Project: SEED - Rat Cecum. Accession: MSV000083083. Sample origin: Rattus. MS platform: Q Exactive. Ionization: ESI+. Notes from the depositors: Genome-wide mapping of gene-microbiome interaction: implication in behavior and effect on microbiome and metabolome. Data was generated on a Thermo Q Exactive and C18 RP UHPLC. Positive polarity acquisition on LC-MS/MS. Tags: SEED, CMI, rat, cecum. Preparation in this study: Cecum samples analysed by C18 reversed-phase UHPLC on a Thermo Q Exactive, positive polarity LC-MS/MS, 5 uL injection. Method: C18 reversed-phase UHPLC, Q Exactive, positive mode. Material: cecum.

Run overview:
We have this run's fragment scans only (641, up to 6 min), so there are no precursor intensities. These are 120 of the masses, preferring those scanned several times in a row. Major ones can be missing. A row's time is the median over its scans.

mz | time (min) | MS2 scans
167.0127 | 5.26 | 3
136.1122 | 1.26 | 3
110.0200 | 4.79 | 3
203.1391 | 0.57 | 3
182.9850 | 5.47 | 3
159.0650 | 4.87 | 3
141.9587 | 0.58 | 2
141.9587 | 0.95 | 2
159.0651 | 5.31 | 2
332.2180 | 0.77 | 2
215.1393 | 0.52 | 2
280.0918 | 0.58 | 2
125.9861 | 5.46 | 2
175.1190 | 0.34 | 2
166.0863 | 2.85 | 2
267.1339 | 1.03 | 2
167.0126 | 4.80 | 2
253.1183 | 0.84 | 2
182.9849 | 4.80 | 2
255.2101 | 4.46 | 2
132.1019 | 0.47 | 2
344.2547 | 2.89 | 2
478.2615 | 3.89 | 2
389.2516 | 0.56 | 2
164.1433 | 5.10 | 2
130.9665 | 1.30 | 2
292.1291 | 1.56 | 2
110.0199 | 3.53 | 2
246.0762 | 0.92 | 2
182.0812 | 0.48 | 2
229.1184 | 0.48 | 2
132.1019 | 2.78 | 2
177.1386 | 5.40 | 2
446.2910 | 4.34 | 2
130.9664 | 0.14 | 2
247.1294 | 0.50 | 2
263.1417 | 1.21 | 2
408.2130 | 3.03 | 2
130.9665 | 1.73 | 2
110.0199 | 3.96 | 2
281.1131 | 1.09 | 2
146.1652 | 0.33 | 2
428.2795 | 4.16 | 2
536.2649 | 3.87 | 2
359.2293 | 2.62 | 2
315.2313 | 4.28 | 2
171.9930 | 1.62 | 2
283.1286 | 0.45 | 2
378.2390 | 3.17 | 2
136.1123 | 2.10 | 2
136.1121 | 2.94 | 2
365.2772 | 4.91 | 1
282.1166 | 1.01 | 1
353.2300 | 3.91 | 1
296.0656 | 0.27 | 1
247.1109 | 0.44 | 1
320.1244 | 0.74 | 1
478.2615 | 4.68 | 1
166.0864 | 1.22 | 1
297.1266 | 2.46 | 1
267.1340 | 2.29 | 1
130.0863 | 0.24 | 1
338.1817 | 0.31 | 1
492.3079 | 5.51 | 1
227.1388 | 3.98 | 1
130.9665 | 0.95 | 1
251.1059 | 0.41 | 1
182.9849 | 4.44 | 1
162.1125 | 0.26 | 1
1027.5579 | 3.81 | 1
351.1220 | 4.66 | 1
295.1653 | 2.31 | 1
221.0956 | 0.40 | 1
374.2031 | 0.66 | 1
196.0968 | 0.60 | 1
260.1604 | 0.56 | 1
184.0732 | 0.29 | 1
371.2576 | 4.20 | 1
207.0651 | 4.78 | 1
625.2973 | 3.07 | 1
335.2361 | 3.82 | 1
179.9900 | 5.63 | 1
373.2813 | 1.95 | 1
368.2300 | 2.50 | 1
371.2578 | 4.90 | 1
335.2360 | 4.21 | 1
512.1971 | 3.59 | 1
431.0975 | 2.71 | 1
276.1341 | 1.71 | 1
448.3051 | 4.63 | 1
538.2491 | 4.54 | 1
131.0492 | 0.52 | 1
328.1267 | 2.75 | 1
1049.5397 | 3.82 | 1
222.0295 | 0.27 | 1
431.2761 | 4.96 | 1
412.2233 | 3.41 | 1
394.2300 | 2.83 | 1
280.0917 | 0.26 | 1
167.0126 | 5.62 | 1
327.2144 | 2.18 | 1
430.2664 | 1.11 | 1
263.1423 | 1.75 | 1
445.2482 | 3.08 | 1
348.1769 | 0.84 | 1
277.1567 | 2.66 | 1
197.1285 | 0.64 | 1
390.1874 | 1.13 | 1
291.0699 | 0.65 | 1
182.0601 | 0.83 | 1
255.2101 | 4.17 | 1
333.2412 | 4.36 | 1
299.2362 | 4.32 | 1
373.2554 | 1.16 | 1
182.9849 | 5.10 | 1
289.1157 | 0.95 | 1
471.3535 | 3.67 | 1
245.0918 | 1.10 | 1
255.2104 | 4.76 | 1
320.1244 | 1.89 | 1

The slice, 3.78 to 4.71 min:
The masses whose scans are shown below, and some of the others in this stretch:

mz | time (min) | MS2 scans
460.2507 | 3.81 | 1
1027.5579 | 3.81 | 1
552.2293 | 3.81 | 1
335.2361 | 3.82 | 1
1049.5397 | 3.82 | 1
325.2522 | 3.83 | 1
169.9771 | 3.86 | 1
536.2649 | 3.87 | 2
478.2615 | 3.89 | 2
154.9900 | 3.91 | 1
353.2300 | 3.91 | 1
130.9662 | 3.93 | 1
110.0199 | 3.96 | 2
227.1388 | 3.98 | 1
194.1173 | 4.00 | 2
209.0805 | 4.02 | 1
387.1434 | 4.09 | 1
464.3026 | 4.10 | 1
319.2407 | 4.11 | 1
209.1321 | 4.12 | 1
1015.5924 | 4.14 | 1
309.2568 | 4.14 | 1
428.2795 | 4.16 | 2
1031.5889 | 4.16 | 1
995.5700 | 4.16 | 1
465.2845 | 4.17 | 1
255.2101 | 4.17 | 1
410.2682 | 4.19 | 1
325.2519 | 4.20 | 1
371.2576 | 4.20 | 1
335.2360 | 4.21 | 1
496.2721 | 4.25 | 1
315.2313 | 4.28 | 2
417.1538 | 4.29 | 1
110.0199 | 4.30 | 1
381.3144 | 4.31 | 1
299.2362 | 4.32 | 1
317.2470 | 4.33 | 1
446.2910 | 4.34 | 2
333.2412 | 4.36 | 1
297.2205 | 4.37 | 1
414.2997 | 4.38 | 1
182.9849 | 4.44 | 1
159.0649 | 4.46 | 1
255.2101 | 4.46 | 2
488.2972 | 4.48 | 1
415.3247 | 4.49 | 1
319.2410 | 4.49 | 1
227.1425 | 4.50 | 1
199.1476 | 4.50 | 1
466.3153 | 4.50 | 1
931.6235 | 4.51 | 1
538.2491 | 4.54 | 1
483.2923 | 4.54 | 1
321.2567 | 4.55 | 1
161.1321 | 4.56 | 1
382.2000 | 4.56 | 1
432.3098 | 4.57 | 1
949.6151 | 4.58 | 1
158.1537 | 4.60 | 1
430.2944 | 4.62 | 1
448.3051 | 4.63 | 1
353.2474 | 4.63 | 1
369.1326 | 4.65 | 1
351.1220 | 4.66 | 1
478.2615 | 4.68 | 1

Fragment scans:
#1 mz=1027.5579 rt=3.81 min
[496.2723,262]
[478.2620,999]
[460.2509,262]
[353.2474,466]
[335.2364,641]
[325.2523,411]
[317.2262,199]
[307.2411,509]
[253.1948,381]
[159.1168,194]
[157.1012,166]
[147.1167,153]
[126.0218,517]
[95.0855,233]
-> C52H87N2O14S2+; most likely C26H43NO7S as [2M+H]+. No structure assigned. Another ion of the same compound would help confirm this.
Peak formulas, by exact mass: 95.0855 C7H11+ | 126.0218 C2H8NO3S+ | 147.1167 C11H15+ | 157.1012 C12H13+ | 159.1168 C12H15+ | 253.1948 C19H25+ | 325.2523 C23H33O+ | 460.2509 C26H38NO4S+

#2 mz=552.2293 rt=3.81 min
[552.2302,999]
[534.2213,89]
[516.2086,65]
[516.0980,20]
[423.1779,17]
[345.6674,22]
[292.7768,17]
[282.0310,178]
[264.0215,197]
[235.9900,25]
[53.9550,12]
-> Losses from the precursor: 2 H2O to 516.2086. Formula: undetermined. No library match.

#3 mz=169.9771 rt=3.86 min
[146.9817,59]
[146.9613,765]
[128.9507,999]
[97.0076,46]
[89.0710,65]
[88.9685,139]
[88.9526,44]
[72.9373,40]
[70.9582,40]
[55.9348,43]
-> Likely inorganic or metal-containing ion.

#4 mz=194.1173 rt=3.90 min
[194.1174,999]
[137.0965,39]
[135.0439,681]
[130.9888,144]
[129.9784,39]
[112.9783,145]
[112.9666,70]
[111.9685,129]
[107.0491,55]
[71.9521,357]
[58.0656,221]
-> C11H16NO2+; most likely C11H16NO2 as [M]+. No structure assigned.
Peak formulas, by exact mass: 58.0656 C3H8N+ (C8H8O2 lost) | 107.0491 C7H7O+ (C4H9NO lost) | 135.0439 C8H7O2+ (C3H9N lost) | 137.0965 C9H13O+ (C2H3NO lost) | 194.1174 C11H16NO2+ (precursor)
Chance of each structure for C11H16NO2 [M]+: (4-carboxyphenyl)methyl-trimethylazanium, C[N+](C)(C)Cc1ccc(C(=O)O)cc1 (0.48) | (3-carboxyphenyl)methyl-trimethylazanium, C[N+](C)(C)Cc1cccc(C(=O)O)c1 (0.03) | other (0.49)

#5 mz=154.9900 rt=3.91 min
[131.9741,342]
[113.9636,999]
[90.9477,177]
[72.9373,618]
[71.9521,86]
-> Likely inorganic or metal-containing ion.

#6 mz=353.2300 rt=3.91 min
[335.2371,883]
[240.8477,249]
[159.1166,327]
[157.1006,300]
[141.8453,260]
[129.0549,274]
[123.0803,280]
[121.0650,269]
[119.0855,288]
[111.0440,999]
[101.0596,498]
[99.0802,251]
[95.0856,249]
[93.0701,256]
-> Small ions: 159.1166 C12H15+, 157.1006 C12H13+, 129.0549 C6H9O3+, 121.0650 C8H9O+, 119.0855 C9H11+, 111.0440 C6H7O2+, 101.0596 C5H9O2+, 95.0856 C7H11+, 93.0701 C7H9+. Formula: undetermined. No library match.

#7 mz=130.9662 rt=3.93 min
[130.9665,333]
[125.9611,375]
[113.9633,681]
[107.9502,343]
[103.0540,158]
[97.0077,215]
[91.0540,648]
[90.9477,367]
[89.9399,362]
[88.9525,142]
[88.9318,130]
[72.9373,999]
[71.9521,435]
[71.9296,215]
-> Likely inorganic or metal-containing ion.

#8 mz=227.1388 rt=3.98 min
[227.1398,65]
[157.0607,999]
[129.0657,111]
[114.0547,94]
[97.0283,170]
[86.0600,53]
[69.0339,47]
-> [M+H]+ of C11H18N2O3, probably pentobarbital, CCCC(C)C1(CC)C(=O)NC(=O)NC1=O. Class: Azolidines.
Peak formulas, by exact mass: 69.0339 C4H5O+ (C7H14N2O2 lost) | 86.0600 C4H8NO+ (C7H11NO2 lost) | 97.0283 C5H5O2+ (C6H14N2O lost) | 114.0547 C5H8NO2+ (C6H11NO lost) | 129.0657 C5H9N2O2+ (C6H10O lost) | 157.0607 C6H9N2O3+ (piece *C1(CC)C(=O)NC(=O)NC1=O) | 227.1398 C11H19N2O3+ (precursor)
Chance of each structure for C11H18N2O3 [M+H]+: pentobarbital, CCCC(C)C1(CC)C(=O)NC(=O)NC1=O (0.74) | other (0.26)

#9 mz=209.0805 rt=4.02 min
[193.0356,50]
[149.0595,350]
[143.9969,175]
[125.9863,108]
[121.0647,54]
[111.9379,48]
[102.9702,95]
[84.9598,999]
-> Tentative composition C11H13O4+. This spectrum alone may not be enough to confirm it. Some main peaks are unassigned, so the spectrum may be mixed.

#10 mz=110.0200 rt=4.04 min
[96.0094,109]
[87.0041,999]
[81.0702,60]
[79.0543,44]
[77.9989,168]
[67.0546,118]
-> Formula: undetermined. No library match.

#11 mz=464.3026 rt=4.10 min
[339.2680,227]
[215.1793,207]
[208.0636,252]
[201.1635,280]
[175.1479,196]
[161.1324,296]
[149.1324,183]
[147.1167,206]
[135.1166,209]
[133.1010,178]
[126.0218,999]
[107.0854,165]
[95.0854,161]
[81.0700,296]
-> Small ions: 161.1324 C12H17+, 149.1324 C11H17+, 147.1167 C11H15+, 135.1166 C10H15+, 133.1010 C10H13+, 107.0854 C8H11+, 95.0854 C7H11+, 81.0700 C6H9+. Formula: undetermined. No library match.

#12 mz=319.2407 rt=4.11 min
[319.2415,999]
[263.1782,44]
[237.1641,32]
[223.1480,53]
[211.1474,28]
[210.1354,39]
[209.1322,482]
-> Tentative composition C24H31+.
Peak formulas, by exact mass: 209.1322 C16H17+ (C8H14 lost) | 211.1474 C16H19+ (C8H12 lost) | 223.1480 C17H19+ (C7H12 lost) | 237.1641 C18H21+ (C6H10 lost) | 263.1782 C20H23+ (C4H8 lost) | 319.2415 C24H31+ (precursor)

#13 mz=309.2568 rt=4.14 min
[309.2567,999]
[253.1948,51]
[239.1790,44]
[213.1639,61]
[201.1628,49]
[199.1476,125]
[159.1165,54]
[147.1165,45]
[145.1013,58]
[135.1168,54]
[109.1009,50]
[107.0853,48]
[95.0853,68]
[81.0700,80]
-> Losses from the precursor: C4H8 to 253.1948. Candidate ion formulas, none certain: C23H33+ 0.82. Assuming C23H33+: fragment formulas: 253.1948 C19H25+, 239.1790 C18H23+, 213.1639 C16H21+, 201.1628 C15H21+, 199.1476 C15H19+, 159.1165 C12H15+, 147.1165 C11H15+, 145.1013 C11H13+, 135.1168 C10H15+, 109.1009 C8H13+, 107.0853 C8H11+, 95.0853 C7H11+, 81.0700 C6H9+. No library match.

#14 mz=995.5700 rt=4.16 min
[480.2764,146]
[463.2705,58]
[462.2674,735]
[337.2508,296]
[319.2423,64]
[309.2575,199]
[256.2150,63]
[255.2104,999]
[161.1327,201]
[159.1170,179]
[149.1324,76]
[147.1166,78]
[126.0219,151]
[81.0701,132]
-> Small ions: 161.1327 C12H17+, 159.1170 C12H15+, 149.1324 C11H17+, 147.1166 C11H15+, 81.0701 C6H9+. Formula: undetermined. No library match.

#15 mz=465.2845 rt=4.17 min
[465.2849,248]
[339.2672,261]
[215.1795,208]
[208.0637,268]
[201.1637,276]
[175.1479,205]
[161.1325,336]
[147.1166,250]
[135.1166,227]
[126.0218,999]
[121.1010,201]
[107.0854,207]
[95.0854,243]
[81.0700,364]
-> Small ions: 161.1325 C12H17+, 147.1166 C11H15+, 135.1166 C10H15+, 121.1010 C9H13+, 107.0854 C8H11+, 95.0854 C7H11+, 81.0700 C6H9+. Formula: undetermined. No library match.

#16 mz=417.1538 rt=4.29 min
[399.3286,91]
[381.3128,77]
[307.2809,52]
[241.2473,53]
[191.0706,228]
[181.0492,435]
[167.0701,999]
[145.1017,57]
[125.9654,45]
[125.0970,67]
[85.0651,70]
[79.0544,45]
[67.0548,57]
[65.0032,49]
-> Tentative composition C22H25O8+.
Peak formulas, by exact mass: 67.0548 C5H7+ | 79.0544 C6H7+ | 85.0651 C5H9O+ | 125.0970 C8H13O+ | 145.1017 C11H13+ | 167.0701 C9H11O3+ | 181.0492 C9H9O4+ | 191.0706 C11H11O3+

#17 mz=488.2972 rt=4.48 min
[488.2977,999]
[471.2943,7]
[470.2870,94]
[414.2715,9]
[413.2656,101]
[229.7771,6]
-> [M+Na]+ of C26H43NO6; probably glycocholic acid, CC(CCC(=O)NCC(=O)O)C1CCC2C3C(O)CC4CC(O)CCC4(C)C3CC(O)C12C or a near isomer.
Peak formulas, by exact mass: 413.2656 C24H38NaO4+ (C2H5NO2 lost) | 470.2870 C26H41NNaO5+ (H2O lost) | 488.2977 C26H43NNaO6+ (precursor)
Chance of each structure for C26H43NO6 [M+Na]+: glycocholic acid, CC(CCC(=O)NCC(=O)O)C1CCC2C3C(O)CC4CC(O)CCC4(C)C3CC(O)C12C (0.39) | CC(CCC(=O)NCC(=O)O)C1CCC2C3CC(O)C4CC(O)CCC4(C)C3CC(O)C12C (0.11) | CC(CCC(=O)NCC(=O)O)C1CCC2C3(O)CCC4CC(O)CCC4(C)C3CC(O)C12C (0.05) | other (0.45)

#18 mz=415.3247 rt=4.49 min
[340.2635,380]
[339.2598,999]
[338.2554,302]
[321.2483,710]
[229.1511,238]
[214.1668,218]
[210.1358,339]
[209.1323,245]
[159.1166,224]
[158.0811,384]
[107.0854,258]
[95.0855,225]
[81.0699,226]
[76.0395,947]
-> Small ions: 159.1166 C12H15+, 158.0811 C7H12NO3+, 107.0854 C8H11+, 95.0855 C7H11+, 81.0699 C6H9+, 76.0395 C2H6NO2+. Formula: undetermined. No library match.

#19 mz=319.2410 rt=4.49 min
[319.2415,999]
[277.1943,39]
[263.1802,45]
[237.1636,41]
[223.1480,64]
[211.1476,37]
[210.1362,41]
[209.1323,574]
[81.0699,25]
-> Tentative composition C24H31+.
Peak formulas, by exact mass: 81.0699 C6H9+ | 209.1323 C16H17+ (C8H14 lost) | 211.1476 C16H19+ (C8H12 lost) | 223.1480 C17H19+ (C7H12 lost) | 237.1636 C18H21+ (C6H10 lost) | 263.1802 C20H23+ (C4H8 lost) | 277.1943 C21H25+ (C3H6 lost) | 319.2415 C24H31+ (precursor)

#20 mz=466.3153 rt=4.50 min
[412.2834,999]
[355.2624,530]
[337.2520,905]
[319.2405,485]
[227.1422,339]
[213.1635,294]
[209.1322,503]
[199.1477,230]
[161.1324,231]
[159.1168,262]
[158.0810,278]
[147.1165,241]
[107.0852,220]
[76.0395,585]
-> Appears at about the same time as scan 17, and the two masses fit one molecule, C26H43NO6, as [M+Na]+ there and [M+H]+ here. Level 2: glycocholic acid | C26H43NO6 | [M+H]+ | CC(CCC(=O)NCC(=O)O)C1CCC2C3C(O)CC4CC(O)CCC4(C)C3CC(O)C12C.
Peak formulas, by exact mass: 76.0395 C2H6NO2+ | 107.0852 C8H11+ | 147.1165 C11H15+ | 158.0810 C7H12NO3+ (piece *C(C)CCC(=O)NCC(=O)O) | 159.1168 C12H15+ | 161.1324 C12H17+ | 199.1477 C15H19+ | 209.1322 C16H17+ | 213.1635 C16H21+ | 227.1422 C16H19O+ | 319.2405 C24H31+ | 337.2520 C24H33O+ | 355.2624 C24H35O2+ | 412.2834 C26H38NO3+ (3 H2O lost)

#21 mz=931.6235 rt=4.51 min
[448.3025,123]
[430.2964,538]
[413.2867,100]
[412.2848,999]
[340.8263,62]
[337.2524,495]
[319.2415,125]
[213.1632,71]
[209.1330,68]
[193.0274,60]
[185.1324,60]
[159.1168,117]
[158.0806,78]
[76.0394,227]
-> Ion formula C52H87N2O12+; adduct and structure open.
Peak formulas, by exact mass: 76.0394 C2H6NO2+ | 158.0806 C7H12NO3+ | 159.1168 C12H15+ | 185.1324 C14H17+ | 209.1330 C16H17+ | 213.1632 C16H21+ | 319.2415 C24H31+ | 337.2524 C24H33O+ | 412.2848 C26H38NO3+ | 430.2964 C26H40NO4+

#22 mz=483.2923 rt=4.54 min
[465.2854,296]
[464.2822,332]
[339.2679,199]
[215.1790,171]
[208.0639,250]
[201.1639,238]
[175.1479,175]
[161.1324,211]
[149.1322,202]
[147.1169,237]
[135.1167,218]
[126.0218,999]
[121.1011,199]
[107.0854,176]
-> Small ions: 161.1324 C12H17+, 149.1322 C11H17+, 147.1169 C11H15+, 135.1167 C10H15+, 121.1011 C9H13+, 107.0854 C8H11+. Formula: undetermined. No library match.

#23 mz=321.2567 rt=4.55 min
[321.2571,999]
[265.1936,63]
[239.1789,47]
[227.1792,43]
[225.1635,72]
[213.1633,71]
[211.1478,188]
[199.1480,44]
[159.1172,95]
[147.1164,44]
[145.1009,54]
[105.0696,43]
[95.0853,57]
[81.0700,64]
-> Tentative composition C24H33+. This spectrum alone may not be enough to confirm it.
Peak formulas, by exact mass: 81.0700 C6H9+ | 95.0853 C7H11+ | 105.0696 C8H9+ | 145.1009 C11H13+ (C13H20 lost) | 147.1164 C11H15+ (C13H18 lost) | 159.1172 C12H15+ (C12H18 lost) | 199.1480 C15H19+ (C9H14 lost) | 211.1478 C16H19+ (C8H14 lost) | 213.1633 C16H21+ (C8H12 lost) | 225.1635 C17H21+ (C7H12 lost) | 227.1792 C17H23+ (C7H10 lost) | 239.1789 C18H23+ (C6H10 lost) | 265.1936 C20H25+ (C4H8 lost) | 321.2571 C24H33+ (precursor)
Chance of each structure for C24H36O2 [M+H-2H2O]+: CC12CCC(O)CC1=CC(O)C1C2CCC2(C)C(C3=CCCC3)CCC12 (0.20) | CC#CC(C)(O)C1CCC2C3CC=C4CC(O)CCC4(C)C3CCC21C (0.04) | CC12CCC(C3=CCCC3)CC1=CC(O)C1C2CCC2(C)C(O)CCC12 (0.04) | other (0.72)

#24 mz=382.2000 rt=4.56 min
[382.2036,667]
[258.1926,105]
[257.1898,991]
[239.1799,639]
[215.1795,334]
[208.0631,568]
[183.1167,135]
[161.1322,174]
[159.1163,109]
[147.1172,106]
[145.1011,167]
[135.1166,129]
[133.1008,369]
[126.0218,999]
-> Small ions: 161.1322 C12H17+, 159.1163 C12H15+, 147.1172 C11H15+, 145.1011 C11H13+, 135.1166 C10H15+, 133.1008 C10H13+. Formula: undetermined. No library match.

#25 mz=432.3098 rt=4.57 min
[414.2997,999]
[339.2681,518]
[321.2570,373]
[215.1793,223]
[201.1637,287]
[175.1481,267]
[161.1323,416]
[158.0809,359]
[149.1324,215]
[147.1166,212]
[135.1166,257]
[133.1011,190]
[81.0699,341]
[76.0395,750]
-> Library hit: Glycoursodeoxycholic acid; C26H43NO5; [M+H-H2O]+; C1CC2C(C(O)CC3CC(O)CCC32C)C2CCC(C(C)CCC(=O)NCC(=O)O)C12C.
Peak formulas, by exact mass: 76.0395 C2H6NO2+ | 81.0699 C6H9+ | 133.1011 C10H13+ | 135.1166 C10H15+ | 147.1166 C11H15+ | 149.1324 C11H17+ | 158.0809 C7H12NO3+ (piece *C(C)CCC(=O)NCC(=O)O) | 161.1323 C12H17+ | 175.1481 C13H19+ | 201.1637 C15H21+ | 215.1793 C16H23+ | 321.2570 C24H33+ | 339.2681 C24H35O+ (C2H7NO3 lost) | 414.2997 C26H40NO3+ (H2O lost)

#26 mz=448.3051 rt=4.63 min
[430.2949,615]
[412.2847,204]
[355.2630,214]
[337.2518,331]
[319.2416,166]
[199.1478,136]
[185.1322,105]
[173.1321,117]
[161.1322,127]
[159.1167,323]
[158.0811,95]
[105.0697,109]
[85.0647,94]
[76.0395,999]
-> C26H42NO5+; most likely C26H41NO5 as [M+H]+. No structure assigned. Class: Steroids and steroid derivatives.
Peak formulas, by exact mass: 76.0395 C2H6NO2+ | 85.0647 C5H9O+ | 105.0697 C8H9+ | 158.0811 C7H12NO3+ | 159.1167 C12H15+ | 161.1322 C12H17+ | 173.1321 C13H17+ | 185.1322 C14H17+ | 199.1478 C15H19+ | 319.2416 C24H31+ | 337.2518 C24H33O+ | 355.2630 C24H35O2+ (C2H7NO3 lost) | 412.2847 C26H38NO3+ (2 H2O lost) | 430.2949 C26H40NO4+ (H2O lost)
Chance of each structure for C26H41NO5 [M+H]+: 7-oxo-glycolithocholate, CC(CCC(=O)NCC(=O)O)C1CCC2C3C(=O)CC4CC(O)CCC4(C)C3CCC12C (0.18) | CC(CCC(=O)NCC(=O)O)C1CCC2C3CC(=O)C4CC(O)CCC4(C)C3CCC12C (in silico) (0.03) | other (0.79)

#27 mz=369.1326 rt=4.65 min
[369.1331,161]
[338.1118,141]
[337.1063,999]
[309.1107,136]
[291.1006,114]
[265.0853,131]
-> Ion formula C21H21O6+; adduct and structure open.
Peak formulas, by exact mass: 265.0853 C17H13O3+ (C4H8O3 lost) | 291.1006 C19H15O3+ (C2H6O3 lost) | 309.1107 C19H17O4+ (C2H4O2 lost) | 337.1063 C20H17O5+ (CH4O lost) | 369.1331 C21H21O6+ (precursor)

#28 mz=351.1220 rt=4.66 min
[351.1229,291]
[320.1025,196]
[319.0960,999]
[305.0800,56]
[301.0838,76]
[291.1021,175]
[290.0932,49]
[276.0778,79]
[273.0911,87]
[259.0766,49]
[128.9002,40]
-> Ion formula C21H19O5+; adduct and structure open.
Peak formulas, by exact mass: 273.0911 C19H13O2+ (C2H6O3 lost) | 291.1021 C19H15O3+ (C2H4O2 lost) | 305.0800 C19H13O4+ (C2H6O lost) | 319.0960 C20H15O4+ (CH4O lost) | 320.1025 C20H16O4+• | 351.1229 C21H19O5+ (precursor)

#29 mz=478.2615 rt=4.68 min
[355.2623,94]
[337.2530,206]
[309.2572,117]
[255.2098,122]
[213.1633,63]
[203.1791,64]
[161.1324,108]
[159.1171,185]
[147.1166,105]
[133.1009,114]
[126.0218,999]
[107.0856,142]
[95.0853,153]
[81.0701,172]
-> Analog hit: taurohyocholic acid | CC(CCC(=O)NCCS(=O)(=O)O)C1CCC2C3C(O)C(O)C4CC(O)CCC4(C)C3CCC12C | [M+H-2H2O]+ | delta -2.0157 | -H2. Ion formula C26H40NO5S+. The link is tentative.
Peak formulas, by exact mass: 81.0701 C6H9+ | 95.0853 C7H11+ | 107.0856 C8H11+ | 126.0218 C2H8NO3S+ | 133.1009 C10H13+ | 147.1166 C11H15+ | 159.1171 C12H15+ | 161.1324 C12H17+ | 213.1633 C16H21+ | 309.2572 C23H33+ (C3H7NO5S lost) | 337.2530 C24H33O+ (C2H7NO4S lost) | 355.2623 C24H35O2+ (C2H5NO3S lost)

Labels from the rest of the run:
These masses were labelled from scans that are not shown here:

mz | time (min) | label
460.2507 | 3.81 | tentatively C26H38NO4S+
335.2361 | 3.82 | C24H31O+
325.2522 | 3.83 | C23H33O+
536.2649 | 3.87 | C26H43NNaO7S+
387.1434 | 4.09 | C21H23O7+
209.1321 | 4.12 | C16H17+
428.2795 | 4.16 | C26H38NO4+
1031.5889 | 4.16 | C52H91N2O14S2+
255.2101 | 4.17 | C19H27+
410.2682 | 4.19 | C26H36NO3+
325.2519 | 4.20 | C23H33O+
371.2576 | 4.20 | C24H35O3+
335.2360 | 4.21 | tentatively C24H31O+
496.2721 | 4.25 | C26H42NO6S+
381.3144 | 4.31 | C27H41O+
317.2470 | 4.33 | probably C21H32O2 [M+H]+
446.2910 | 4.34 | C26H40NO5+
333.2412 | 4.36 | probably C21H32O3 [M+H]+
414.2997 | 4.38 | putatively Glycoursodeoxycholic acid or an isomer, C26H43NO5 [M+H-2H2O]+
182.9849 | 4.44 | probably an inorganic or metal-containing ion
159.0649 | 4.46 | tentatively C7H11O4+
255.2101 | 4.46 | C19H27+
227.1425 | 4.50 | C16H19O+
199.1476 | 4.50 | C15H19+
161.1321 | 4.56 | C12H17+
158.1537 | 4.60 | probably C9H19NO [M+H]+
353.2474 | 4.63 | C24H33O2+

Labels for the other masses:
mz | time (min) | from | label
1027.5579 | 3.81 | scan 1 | probably C26H43NO7S [2M+H]+
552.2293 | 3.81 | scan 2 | not assigned
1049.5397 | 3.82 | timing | probably [2M+Na]+ of the molecule that gives 1027.5579 (C26H43NO7S)
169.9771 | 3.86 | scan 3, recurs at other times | probably an inorganic or metal-containing ion (perhaps background, or a peak's tail)
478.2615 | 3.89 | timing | probably [M+H-2H2O]+ of the molecule that gives 1027.5579 (C26H43NO7S)
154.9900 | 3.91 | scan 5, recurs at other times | probably an inorganic or metal-containing ion (perhaps background, or a peak's tail)
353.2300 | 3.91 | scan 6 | not assigned
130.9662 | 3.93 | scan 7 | probably an inorganic or metal-containing ion
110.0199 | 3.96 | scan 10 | not assigned
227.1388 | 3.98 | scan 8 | likely pentobarbital, C11H18N2O3 [M+H]+
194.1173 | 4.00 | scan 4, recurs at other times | probably C11H16NO2 [M]+ (perhaps background, or a peak's tail)
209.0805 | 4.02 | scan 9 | tentatively C11H13O4+ (the spectrum may be mixed)
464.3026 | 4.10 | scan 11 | not assigned
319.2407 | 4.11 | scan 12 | tentatively C24H31+
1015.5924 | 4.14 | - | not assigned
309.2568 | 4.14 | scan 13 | not assigned
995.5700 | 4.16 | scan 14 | not assigned
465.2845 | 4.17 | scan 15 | not assigned
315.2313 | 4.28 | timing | probably [M+H-H2O]+ of the molecule that gives 333.2412 (C21H32O3)
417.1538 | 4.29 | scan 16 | tentatively C22H25O8+
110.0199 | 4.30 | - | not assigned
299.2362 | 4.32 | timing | probably [M+H-H2O]+ of the molecule that gives 317.2470 (C21H32O2)
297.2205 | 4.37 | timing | probably [M+H-2H2O]+ of the molecule that gives 333.2412 (C21H32O3)
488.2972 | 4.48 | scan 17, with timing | probably [M+Na]+ of the molecule that gives 466.3153 (putatively glycocholic acid)
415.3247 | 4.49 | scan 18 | not assigned
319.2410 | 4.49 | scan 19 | tentatively C24H31+
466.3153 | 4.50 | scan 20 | putatively glycocholic acid, C26H43NO6 [M+H]+
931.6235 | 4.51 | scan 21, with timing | probably [2M+H]+ of the molecule that gives 466.3153 (putatively glycocholic acid)
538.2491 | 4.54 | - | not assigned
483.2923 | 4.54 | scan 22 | not assigned
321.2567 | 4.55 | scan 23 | tentatively C24H33+
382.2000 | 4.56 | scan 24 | not assigned
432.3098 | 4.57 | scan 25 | putatively Glycoursodeoxycholic acid, C26H43NO5 [M+H-H2O]+
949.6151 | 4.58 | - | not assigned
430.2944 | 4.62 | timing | probably [M+H-H2O]+ of the molecule that gives 448.3051 (C26H41NO5)
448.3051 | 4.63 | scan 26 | probably C26H41NO5 [M+H]+
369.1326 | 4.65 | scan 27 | C21H21O6+
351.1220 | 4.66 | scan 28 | C21H19O5+
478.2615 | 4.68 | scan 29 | C26H40NO5S+

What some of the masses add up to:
- At 3.81 min, 3 masses probably come from one molecule, C26H43NO7S: 1027.5579 [2M+H]+, 478.2615 [M+H-2H2O]+ and 1049.5397 [2M+Na]+.
- At 4.33 min, 2 masses probably come from one molecule, C21H32O2: 317.2470 [M+H]+ and 299.2362 [M+H-H2O]+.
- At 4.36 min, 3 masses probably come from one molecule, C21H32O3: 333.2412 [M+H]+, 315.2313 [M+H-H2O]+ and 297.2205 [M+H-2H2O]+.
- At 4.50 min, 3 masses probably come from one molecule, putatively glycocholic acid (C26H43NO6): 466.3153 [M+H]+, 488.2972 [M+Na]+ and 931.6235 [2M+H]+.
- At 4.63 min, 2 masses probably come from one molecule, C26H41NO5: 448.3051 [M+H]+ and 430.2944 [M+H-H2O]+.